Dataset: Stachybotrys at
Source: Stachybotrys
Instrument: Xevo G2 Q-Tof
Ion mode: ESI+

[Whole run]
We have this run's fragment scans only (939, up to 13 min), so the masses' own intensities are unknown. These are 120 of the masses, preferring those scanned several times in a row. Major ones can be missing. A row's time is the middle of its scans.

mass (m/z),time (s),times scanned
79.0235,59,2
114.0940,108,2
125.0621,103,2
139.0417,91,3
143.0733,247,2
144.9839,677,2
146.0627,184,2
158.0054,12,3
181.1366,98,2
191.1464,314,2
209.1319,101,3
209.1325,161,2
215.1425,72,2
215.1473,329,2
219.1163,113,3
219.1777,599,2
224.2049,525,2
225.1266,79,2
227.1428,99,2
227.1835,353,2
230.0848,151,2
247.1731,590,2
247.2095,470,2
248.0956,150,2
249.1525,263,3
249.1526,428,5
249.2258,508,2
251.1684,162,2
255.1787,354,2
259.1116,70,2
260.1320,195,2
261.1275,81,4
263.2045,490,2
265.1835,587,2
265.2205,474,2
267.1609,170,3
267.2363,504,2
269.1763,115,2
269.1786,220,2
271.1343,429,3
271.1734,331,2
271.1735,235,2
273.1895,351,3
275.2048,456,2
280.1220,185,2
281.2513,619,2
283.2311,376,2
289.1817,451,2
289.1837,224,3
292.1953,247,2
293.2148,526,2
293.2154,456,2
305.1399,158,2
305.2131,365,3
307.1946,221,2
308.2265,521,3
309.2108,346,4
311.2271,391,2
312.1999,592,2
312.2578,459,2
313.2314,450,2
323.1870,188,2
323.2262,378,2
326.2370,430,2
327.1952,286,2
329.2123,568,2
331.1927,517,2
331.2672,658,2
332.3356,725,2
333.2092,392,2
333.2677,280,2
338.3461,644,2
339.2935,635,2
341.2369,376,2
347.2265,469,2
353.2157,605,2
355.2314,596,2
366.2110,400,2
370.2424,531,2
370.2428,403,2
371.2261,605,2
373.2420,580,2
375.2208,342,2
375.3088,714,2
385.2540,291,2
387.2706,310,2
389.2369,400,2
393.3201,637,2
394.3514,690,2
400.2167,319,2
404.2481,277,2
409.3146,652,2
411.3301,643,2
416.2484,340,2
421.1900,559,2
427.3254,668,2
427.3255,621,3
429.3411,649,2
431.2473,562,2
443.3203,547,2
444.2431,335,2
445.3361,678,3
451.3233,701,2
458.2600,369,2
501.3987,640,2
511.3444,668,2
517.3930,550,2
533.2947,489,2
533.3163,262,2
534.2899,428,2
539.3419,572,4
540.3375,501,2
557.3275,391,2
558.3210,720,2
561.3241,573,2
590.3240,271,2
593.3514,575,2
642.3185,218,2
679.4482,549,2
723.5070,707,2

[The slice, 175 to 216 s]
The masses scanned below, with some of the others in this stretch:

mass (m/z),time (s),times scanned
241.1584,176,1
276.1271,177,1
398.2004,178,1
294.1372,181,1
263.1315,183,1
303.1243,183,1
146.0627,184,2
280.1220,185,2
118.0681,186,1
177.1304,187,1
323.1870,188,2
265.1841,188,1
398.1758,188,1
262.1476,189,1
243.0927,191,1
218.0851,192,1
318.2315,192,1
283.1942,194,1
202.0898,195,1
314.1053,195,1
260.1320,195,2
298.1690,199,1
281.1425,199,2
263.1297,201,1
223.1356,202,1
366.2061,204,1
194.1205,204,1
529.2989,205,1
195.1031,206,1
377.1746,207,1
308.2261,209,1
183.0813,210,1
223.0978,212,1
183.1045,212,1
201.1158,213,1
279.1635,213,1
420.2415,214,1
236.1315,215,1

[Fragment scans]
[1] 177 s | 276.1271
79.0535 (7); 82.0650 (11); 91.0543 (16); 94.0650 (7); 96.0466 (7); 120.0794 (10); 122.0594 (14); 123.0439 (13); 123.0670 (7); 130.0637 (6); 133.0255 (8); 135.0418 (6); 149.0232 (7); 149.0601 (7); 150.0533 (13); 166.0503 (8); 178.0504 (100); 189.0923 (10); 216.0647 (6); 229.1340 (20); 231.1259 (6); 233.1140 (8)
Small ions: 94.0650 C6H8N+, 91.0543 C7H7+, 82.0650 C5H8N+, 79.0535 C6H7+. Tentative formulas, best first: C15H18NO4+, score 0.16. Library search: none.

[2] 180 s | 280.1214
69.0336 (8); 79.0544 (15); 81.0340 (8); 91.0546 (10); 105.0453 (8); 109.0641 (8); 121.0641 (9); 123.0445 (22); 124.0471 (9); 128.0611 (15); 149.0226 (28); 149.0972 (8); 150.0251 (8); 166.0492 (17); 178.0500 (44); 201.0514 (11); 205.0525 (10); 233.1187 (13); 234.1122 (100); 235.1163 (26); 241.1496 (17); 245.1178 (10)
Likely formula C14H17NO5 ([M+H]+, ion C14H18NO5+).
Peaks: 69.0336: C4H5O+; 79.0544: C6H7+; 81.0340: C5H5O+; 91.0546: C7H7+; 109.0641: C7H9O+; 121.0641: C8H9O+; 123.0445: C7H7O2+; 128.0611: C10H8+•; 149.0226: C8H5O3+; 166.0492: C8H8NO3+; 178.0500: C9H8NO3+; 234.1122: C13H16NO3+
Possible structures for C14H17NO5 [M+H]+ (probability): CC(C)CC(C(=O)O)N1Cc2c(O)cc(O)cc2C1=O (in silico): 7%; CCC(C)C(C(=O)O)N1Cc2c(O)cc(O)cc2C1=O (in silico): 3%; none of these: 90%

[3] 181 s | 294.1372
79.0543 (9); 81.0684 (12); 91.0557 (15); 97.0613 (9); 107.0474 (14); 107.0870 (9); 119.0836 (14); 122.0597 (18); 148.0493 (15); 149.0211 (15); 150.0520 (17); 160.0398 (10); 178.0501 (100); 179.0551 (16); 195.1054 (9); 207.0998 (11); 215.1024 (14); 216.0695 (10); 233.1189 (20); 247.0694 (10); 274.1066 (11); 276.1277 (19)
Precursor loses C8H13NO5 to 91.0557. Small ions: 79.0543 C6H7+. No formula scored well. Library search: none.

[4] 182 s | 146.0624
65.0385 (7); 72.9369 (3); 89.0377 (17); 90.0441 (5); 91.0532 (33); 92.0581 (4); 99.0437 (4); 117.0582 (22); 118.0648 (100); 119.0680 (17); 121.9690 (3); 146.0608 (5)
Composition C9H8NO+; not identified further.
Peaks: 65.0385: C5H5+; 89.0377: C7H5+; 91.0532: C7H7+; 117.0582: C8H7N+•; 118.0648: C8H8N+; 146.0608: C9H8NO+ (precursor)

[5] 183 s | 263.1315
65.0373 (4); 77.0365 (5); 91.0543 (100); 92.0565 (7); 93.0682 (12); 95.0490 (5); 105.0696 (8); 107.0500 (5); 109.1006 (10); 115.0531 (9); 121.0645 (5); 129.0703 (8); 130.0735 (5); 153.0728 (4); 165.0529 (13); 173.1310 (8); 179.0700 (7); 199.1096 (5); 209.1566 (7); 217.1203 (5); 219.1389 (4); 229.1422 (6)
Likely formula C15H18O4 ([M+H]+, ion C15H19O4+).
Peaks: 65.0373: C5H5+; 91.0543: C7H7+; 95.0490: C6H7O+; 105.0696: C8H9+; 107.0500: C7H7O+; 109.1006: C8H13+; 115.0531: C9H7+; 121.0645: C8H9O+; 129.0703: C10H9+; 173.1310: C13H17+; 179.0700: C10H11O3+; 219.1389: C14H19O2+

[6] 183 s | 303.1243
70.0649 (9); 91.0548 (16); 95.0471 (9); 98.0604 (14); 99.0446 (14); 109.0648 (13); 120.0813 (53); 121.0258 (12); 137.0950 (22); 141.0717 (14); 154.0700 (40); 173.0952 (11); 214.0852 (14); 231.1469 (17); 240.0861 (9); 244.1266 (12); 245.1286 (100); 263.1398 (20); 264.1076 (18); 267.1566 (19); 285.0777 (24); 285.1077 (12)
Small ions: 120.0813 C8H10N+, 99.0446 C5H7O2+, 98.0604 C5H8NO+, 91.0548 C7H7+, 70.0649 C4H8N+. No formula scored well. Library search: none.

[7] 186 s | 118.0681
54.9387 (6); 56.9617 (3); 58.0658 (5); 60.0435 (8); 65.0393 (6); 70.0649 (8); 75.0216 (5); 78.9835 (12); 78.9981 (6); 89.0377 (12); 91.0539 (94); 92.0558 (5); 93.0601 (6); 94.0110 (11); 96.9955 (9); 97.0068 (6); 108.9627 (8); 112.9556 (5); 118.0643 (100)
Small ions: 70.0649 C4H8N+, 58.0658 C3H8N+. No formula scored well. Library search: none.

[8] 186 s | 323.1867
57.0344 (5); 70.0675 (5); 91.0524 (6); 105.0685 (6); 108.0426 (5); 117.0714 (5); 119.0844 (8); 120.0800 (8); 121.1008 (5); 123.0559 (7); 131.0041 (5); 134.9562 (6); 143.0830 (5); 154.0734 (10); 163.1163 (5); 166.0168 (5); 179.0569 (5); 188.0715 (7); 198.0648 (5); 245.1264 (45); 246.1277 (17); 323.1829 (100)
Small ions: 121.1008 C9H13+, 120.0800 C8H10N+, 57.0344 C3H5O+. No formula scored well. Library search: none.

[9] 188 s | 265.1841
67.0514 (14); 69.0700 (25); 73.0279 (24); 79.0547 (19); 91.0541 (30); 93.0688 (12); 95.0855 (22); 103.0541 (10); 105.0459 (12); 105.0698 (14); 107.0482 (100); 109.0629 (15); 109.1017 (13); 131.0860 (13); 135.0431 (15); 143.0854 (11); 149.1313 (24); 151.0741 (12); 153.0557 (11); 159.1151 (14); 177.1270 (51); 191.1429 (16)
Tentative composition C16H25O3+. This scan alone may not settle the call.
Peaks: 69.0700: C5H9+; 73.0279: C3H5O2+; 79.0547: C6H7+; 91.0541: C7H7+; 93.0688: C7H9+; 95.0855: C7H11+; 103.0541: C8H7+; 105.0698: C8H9+; 107.0482: C7H7O+; 109.1017: C8H13+; 131.0860: C10H11+; 135.0431: C8H7O2+; 143.0854: C11H11+; 149.1313: C11H17+; 151.0741: C9H11O2+; 177.1270: C12H17O+; 191.1429: C13H19O+

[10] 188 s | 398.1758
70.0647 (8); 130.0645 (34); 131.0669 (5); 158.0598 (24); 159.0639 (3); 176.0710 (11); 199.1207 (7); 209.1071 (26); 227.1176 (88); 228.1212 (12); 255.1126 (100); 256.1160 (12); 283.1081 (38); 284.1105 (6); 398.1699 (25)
Likely formula C21H23N3O5 ([M+H]+, ion C21H24N3O5+).
Peaks: 70.0647: C4H8N+; 130.0645: C9H8N+; 158.0598: C10H8NO+; 176.0710: C10H10NO2+; 209.1071: C14H13N2+; 227.1176: C14H15N2O+; 255.1126: C15H15N2O2+; 283.1081: C16H15N2O3+; 398.1699: C21H24N3O5+ (precursor)

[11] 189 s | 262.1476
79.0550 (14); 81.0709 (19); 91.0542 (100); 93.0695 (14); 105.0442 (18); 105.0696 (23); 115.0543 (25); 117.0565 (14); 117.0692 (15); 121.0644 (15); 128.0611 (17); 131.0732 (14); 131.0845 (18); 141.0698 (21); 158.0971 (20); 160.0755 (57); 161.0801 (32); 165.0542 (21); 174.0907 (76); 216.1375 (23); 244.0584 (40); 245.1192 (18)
Tentative composition C15H20NO3+.
Peaks: 79.0550: C6H7+; 91.0542: C7H7+; 93.0695: C7H9+; 105.0696: C8H9+; 115.0543: C9H7+; 117.0565: C8H7N+•; 117.0692: C9H9+; 121.0644: C8H9O+; 128.0611: C10H8+•; 131.0732: C9H9N+•; 131.0845: C10H11+; 141.0698: C11H9+; 158.0971: C11H12N+; 160.0755: C10H10NO+; 165.0542: C9H9O3+; 174.0907: C11H12NO+; 216.1375: C14H18NO+

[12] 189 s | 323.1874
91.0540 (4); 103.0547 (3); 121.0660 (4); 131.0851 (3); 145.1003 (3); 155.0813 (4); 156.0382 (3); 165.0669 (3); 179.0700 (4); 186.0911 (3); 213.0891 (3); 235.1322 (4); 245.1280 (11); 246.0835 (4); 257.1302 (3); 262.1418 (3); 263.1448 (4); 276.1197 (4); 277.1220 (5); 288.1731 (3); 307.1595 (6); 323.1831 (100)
Small ions: 145.1003 C11H13+, 131.0851 C10H11+, 103.0547 C8H7+, 91.0540 C7H7+. No formula scored well. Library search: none.

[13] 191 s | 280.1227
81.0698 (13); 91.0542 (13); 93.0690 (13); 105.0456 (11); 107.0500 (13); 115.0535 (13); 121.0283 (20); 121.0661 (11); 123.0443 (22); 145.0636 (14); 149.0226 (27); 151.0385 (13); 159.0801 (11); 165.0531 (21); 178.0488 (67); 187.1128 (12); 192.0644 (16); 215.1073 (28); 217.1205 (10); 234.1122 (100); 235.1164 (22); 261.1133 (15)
Likely formula C14H17NO5 ([M+H]+, ion C14H18NO5+). This scan alone may not settle the call.
Peaks: 81.0698: C6H9+; 91.0542: C7H7+; 93.0690: C7H9+; 107.0500: C7H7O+; 115.0535: C9H7+; 121.0283: C7H5O2+; 123.0443: C7H7O2+; 145.0636: C10H9O+; 149.0226: C8H5O3+; 151.0385: C8H7O3+; 159.0801: C11H11O+; 165.0531: C9H9O3+; 178.0488: C9H8NO3+; 192.0644: C10H10NO3+; 234.1122: C13H16NO3+

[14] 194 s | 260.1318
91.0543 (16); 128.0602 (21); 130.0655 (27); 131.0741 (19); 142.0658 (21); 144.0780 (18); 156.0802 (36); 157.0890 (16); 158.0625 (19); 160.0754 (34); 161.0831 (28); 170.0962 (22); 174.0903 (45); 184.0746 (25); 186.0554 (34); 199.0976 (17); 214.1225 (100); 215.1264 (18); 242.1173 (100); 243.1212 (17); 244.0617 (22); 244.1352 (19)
Likely formula C15H17NO3 ([M+H]+, ion C15H18NO3+).
Peaks: 91.0543: C7H7+; 130.0655: C9H8N+; 142.0658: C10H8N+; 156.0802: C11H10N+; 157.0890: C11H11N+•; 160.0754: C10H10NO+; 161.0831: C10H11NO+•; 170.0962: C12H12N+; 174.0903: C11H12NO+; 184.0746: C12H10NO+; 186.0554: C11H8NO2+; 199.0976: C13H13NO+•; 214.1225: C14H16NO+; 242.1173: C15H16NO2+

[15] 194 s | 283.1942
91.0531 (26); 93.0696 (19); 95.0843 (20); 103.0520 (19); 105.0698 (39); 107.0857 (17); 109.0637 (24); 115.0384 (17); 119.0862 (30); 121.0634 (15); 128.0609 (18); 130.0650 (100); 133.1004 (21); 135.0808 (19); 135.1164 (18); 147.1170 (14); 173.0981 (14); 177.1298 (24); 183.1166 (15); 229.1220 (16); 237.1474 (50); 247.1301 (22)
Tentative composition C16H27O4+. Another ion of the same compound would help confirm this.
Peaks: 91.0531: C7H7+; 93.0696: C7H9+; 95.0843: C7H11+; 105.0698: C8H9+; 107.0857: C8H11+; 109.0637: C7H9O+; 115.0384: C5H7O3+; 119.0862: C9H11+; 128.0609: C10H8+•; 133.1004: C10H13+; 135.0808: C9H11O+; 135.1164: C10H15+; 147.1170: C11H15+; 183.1166: C14H15+; 237.1474: C14H21O3+

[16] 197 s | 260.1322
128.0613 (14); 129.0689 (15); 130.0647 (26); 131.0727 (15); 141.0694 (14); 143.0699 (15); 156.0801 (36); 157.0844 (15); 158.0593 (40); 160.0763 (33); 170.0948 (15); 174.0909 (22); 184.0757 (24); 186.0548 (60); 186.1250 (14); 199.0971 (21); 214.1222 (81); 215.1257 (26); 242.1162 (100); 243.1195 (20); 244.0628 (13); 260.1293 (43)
Likely formula C15H17NO3 ([M+H]+, ion C15H18NO3+).
Peaks: 128.0613: C10H8+•; 129.0689: C10H9+; 130.0647: C9H8N+; 131.0727: C9H9N+•; 141.0694: C11H9+; 143.0699: C7H11O3+; 156.0801: C11H10N+; 158.0593: C10H8NO+; 160.0763: C10H10NO+; 174.0909: C11H12NO+; 184.0757: C12H10NO+; 186.0548: C11H8NO2+; 214.1222: C14H16NO+; 242.1162: C15H16NO2+; 260.1293: C15H18NO3+ (precursor)

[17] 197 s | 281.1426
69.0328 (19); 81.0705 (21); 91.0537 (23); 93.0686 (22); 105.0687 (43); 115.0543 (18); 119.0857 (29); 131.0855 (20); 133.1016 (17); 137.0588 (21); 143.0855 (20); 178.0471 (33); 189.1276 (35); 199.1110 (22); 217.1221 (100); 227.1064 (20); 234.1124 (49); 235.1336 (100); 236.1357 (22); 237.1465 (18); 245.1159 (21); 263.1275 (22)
Tentative composition C15H21O5+.
Peaks: 69.0328: C4H5O+; 81.0705: C6H9+; 91.0537: C7H7+; 93.0686: C7H9+; 105.0687: C8H9+; 115.0543: C9H7+; 119.0857: C9H11+; 131.0855: C10H11+; 133.1016: C10H13+; 137.0588: C8H9O2+; 143.0855: C11H11+; 189.1276: C13H17O+; 199.1110: C14H15O+; 217.1221: C14H17O2+; 227.1064: C15H15O2+; 235.1336: C14H19O3+; 237.1465: C14H21O3+; 245.1159: C15H17O3+; 263.1275: C15H19O4+

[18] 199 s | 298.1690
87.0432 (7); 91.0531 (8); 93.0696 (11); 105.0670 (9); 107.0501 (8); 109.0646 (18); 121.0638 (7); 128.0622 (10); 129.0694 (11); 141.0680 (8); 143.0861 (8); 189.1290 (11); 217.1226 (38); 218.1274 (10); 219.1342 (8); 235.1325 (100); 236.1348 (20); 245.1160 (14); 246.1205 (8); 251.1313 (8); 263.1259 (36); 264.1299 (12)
Tentative composition C15H24NO5+.
Peaks: 87.0432: C4H7O2+; 91.0531: C7H7+; 93.0696: C7H9+; 109.0646: C7H9O+; 121.0638: C8H9O+; 128.0622: C10H8+•; 129.0694: C10H9+; 143.0861: C11H11+; 217.1226: C14H17O2+; 235.1325: C14H19O3+; 245.1160: C15H17O3+; 263.1259: C15H19O4+

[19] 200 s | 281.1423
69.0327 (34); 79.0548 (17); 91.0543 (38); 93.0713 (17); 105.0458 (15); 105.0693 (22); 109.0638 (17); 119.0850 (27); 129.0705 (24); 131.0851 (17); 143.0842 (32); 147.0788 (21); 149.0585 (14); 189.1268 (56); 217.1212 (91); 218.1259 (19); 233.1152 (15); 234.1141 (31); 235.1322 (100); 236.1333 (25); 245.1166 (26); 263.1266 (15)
Tentative composition C15H21O5+.
Peaks: 69.0327: C4H5O+; 79.0548: C6H7+; 91.0543: C7H7+; 105.0693: C8H9+; 109.0638: C7H9O+; 119.0850: C9H11+; 129.0705: C10H9+; 131.0851: C10H11+; 143.0842: C11H11+; 149.0585: C9H9O2+; 189.1268: C13H17O+; 217.1212: C14H17O2+; 233.1152: C14H17O3+; 235.1322: C14H19O3+; 245.1166: C15H17O3+; 263.1266: C15H19O4+

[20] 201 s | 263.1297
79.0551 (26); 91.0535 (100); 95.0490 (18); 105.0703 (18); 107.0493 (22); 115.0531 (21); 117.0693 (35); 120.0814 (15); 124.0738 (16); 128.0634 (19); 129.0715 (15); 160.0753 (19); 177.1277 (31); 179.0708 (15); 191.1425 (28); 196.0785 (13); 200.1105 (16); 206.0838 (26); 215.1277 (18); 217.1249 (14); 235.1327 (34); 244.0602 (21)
Precursor loses CO to 235.1327, C3H2O3 to 177.1277, C6H10O4 to 117.0693. Tentative formulas, best first: C15H19O4+, score 0.88. Under C15H19O4+: assigned ions: 235.1327 C14H19O3+, 191.1425 C13H19O+, 179.0708 C10H11O3+, 177.1277 C12H17O+, 117.0693 C9H9+, 115.0531 C9H7+, 107.0493 C7H7O+, 105.0703 C8H9+, 95.0490 C6H7O+, 91.0535 C7H7+, 79.0551 C6H7+. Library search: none.

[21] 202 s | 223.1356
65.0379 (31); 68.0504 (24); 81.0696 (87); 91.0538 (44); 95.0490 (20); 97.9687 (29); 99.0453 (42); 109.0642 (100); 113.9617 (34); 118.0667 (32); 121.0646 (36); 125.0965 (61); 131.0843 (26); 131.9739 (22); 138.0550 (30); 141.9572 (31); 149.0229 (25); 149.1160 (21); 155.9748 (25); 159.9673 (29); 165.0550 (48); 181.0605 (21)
Composition C13H19O3+; not identified further. Much of the strong signal is not assigned to this ion.

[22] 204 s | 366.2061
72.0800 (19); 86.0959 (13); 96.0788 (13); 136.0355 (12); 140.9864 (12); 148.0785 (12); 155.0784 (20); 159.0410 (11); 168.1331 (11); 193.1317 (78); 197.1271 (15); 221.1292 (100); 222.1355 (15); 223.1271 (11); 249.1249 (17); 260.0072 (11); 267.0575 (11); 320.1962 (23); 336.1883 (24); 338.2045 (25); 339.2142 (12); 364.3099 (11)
Likely formula C18H27N3O5 ([M+H]+, ion C18H28N3O5+).
Peaks: 72.0800: C4H10N+; 86.0959: C5H12N+; 197.1271: C10H17N2O2+; 221.1292: C12H17N2O2+; 223.1271: C8H19N2O5+; 249.1249: C16H15N3+•; 320.1962: C17H26N3O3+; 338.2045: C17H28N3O4+

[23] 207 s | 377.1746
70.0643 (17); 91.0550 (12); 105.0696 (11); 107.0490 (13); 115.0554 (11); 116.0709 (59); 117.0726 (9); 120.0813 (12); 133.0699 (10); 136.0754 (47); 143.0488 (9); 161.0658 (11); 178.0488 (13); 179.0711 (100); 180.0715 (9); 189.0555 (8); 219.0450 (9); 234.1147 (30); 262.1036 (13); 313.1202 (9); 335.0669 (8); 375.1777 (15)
Small ions: 120.0813 C8H10N+, 116.0709 C5H10NO2+, 105.0696 C8H9+, 91.0550 C7H7+, 70.0643 C4H8N+. No formula scored well. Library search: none.

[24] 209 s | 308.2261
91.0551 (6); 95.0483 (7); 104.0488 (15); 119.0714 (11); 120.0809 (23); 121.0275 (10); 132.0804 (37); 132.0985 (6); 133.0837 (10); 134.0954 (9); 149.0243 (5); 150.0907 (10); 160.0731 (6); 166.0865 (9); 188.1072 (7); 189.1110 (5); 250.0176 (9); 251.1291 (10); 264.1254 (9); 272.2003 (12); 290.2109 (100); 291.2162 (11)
Precursor loses H2O to 290.2109, 2 H2O to 272.2003. Tentative formulas, best first: C18H30NO3+, score 0.58. If right, neutral C18H29NO3, [M+H]+. Under C18H30NO3+: assigned product ions: 290.2109 C18H28NO2+, 272.2003 C18H26NO+, 166.0865 C9H12NO2+, 150.0907 C9H12NO+, 134.0954 C9H12N+, 132.0804 C9H10N+, 121.0275 C7H5O2+, 120.0809 C8H10N+, 104.0488 C7H6N+, 95.0483 C6H7O+, 91.0551 C7H7+. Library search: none.

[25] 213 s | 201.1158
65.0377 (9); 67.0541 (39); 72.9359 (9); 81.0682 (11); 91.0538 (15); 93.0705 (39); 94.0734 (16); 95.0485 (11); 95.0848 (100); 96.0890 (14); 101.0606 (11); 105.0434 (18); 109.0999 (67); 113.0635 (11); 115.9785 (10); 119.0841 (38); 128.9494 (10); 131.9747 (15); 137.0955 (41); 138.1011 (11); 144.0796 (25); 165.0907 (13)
Tentative formulas, best first: C11H13N4+, score 0.57. If right, neutral C11H12N4, [M+H]+. Under C11H13N4+: peaks explained: 144.0796 C10H10N+, 105.0434 C6H5N2+, 95.0848 C7H11+, 93.0705 C7H9+, 91.0538 C7H7+, 67.0541 C5H7+, 65.0377 C5H5+. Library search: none.

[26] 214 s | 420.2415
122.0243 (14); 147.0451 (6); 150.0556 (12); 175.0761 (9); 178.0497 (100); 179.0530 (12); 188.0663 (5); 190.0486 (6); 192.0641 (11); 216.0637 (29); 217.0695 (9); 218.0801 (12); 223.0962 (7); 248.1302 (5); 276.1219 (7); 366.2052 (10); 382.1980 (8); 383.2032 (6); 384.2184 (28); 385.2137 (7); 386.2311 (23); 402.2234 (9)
Likely formula C23H33NO6 ([M+H]+, ion C23H34NO6+).
Peaks: 122.0243: C6H4NO2+; 150.0556: C8H8NO2+; 175.0761: C11H11O2+; 178.0497: C9H8NO3+; 190.0486: C10H8NO3+; 192.0641: C10H10NO3+; 216.0637: C12H10NO3+; 218.0801: C12H12NO3+; 223.0962: C12H15O4+; 276.1219: C15H18NO4+; 366.2052: C23H28NO3+; 384.2184: C23H30NO4+

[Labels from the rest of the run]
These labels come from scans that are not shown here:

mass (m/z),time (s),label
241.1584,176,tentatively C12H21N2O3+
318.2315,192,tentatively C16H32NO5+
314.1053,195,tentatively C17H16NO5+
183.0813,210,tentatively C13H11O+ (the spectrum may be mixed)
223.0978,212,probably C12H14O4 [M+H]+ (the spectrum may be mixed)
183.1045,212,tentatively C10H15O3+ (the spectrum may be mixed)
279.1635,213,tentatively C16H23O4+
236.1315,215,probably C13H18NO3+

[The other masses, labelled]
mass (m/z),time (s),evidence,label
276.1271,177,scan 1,unlabelled
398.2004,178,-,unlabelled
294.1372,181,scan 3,unlabelled
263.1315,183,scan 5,probably C15H18O4 [M+H]+
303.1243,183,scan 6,unlabelled
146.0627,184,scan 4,C9H8NO+
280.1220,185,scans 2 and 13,probably C14H17NO5 [M+H]+
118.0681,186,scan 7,unlabelled
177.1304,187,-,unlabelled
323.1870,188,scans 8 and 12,unlabelled
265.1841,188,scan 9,tentatively C16H25O3+
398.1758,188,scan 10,probably C21H23N3O5 [M+H]+
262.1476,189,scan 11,tentatively C15H20NO3+
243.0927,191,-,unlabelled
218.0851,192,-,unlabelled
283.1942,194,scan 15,tentatively C16H27O4+
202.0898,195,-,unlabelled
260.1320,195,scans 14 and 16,probably C15H17NO3 [M+H]+
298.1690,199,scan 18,tentatively C15H24NO5+
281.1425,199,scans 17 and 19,tentatively C15H21O5+
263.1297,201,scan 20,unlabelled
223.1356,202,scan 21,probably C13H19O3+ (the spectrum may be mixed)
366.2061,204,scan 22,probably C18H27N3O5 [M+H]+
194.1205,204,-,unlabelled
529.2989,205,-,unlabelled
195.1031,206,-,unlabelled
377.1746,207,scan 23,unlabelled
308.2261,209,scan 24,unlabelled
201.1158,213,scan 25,unlabelled
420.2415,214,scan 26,probably C23H33NO6 [M+H]+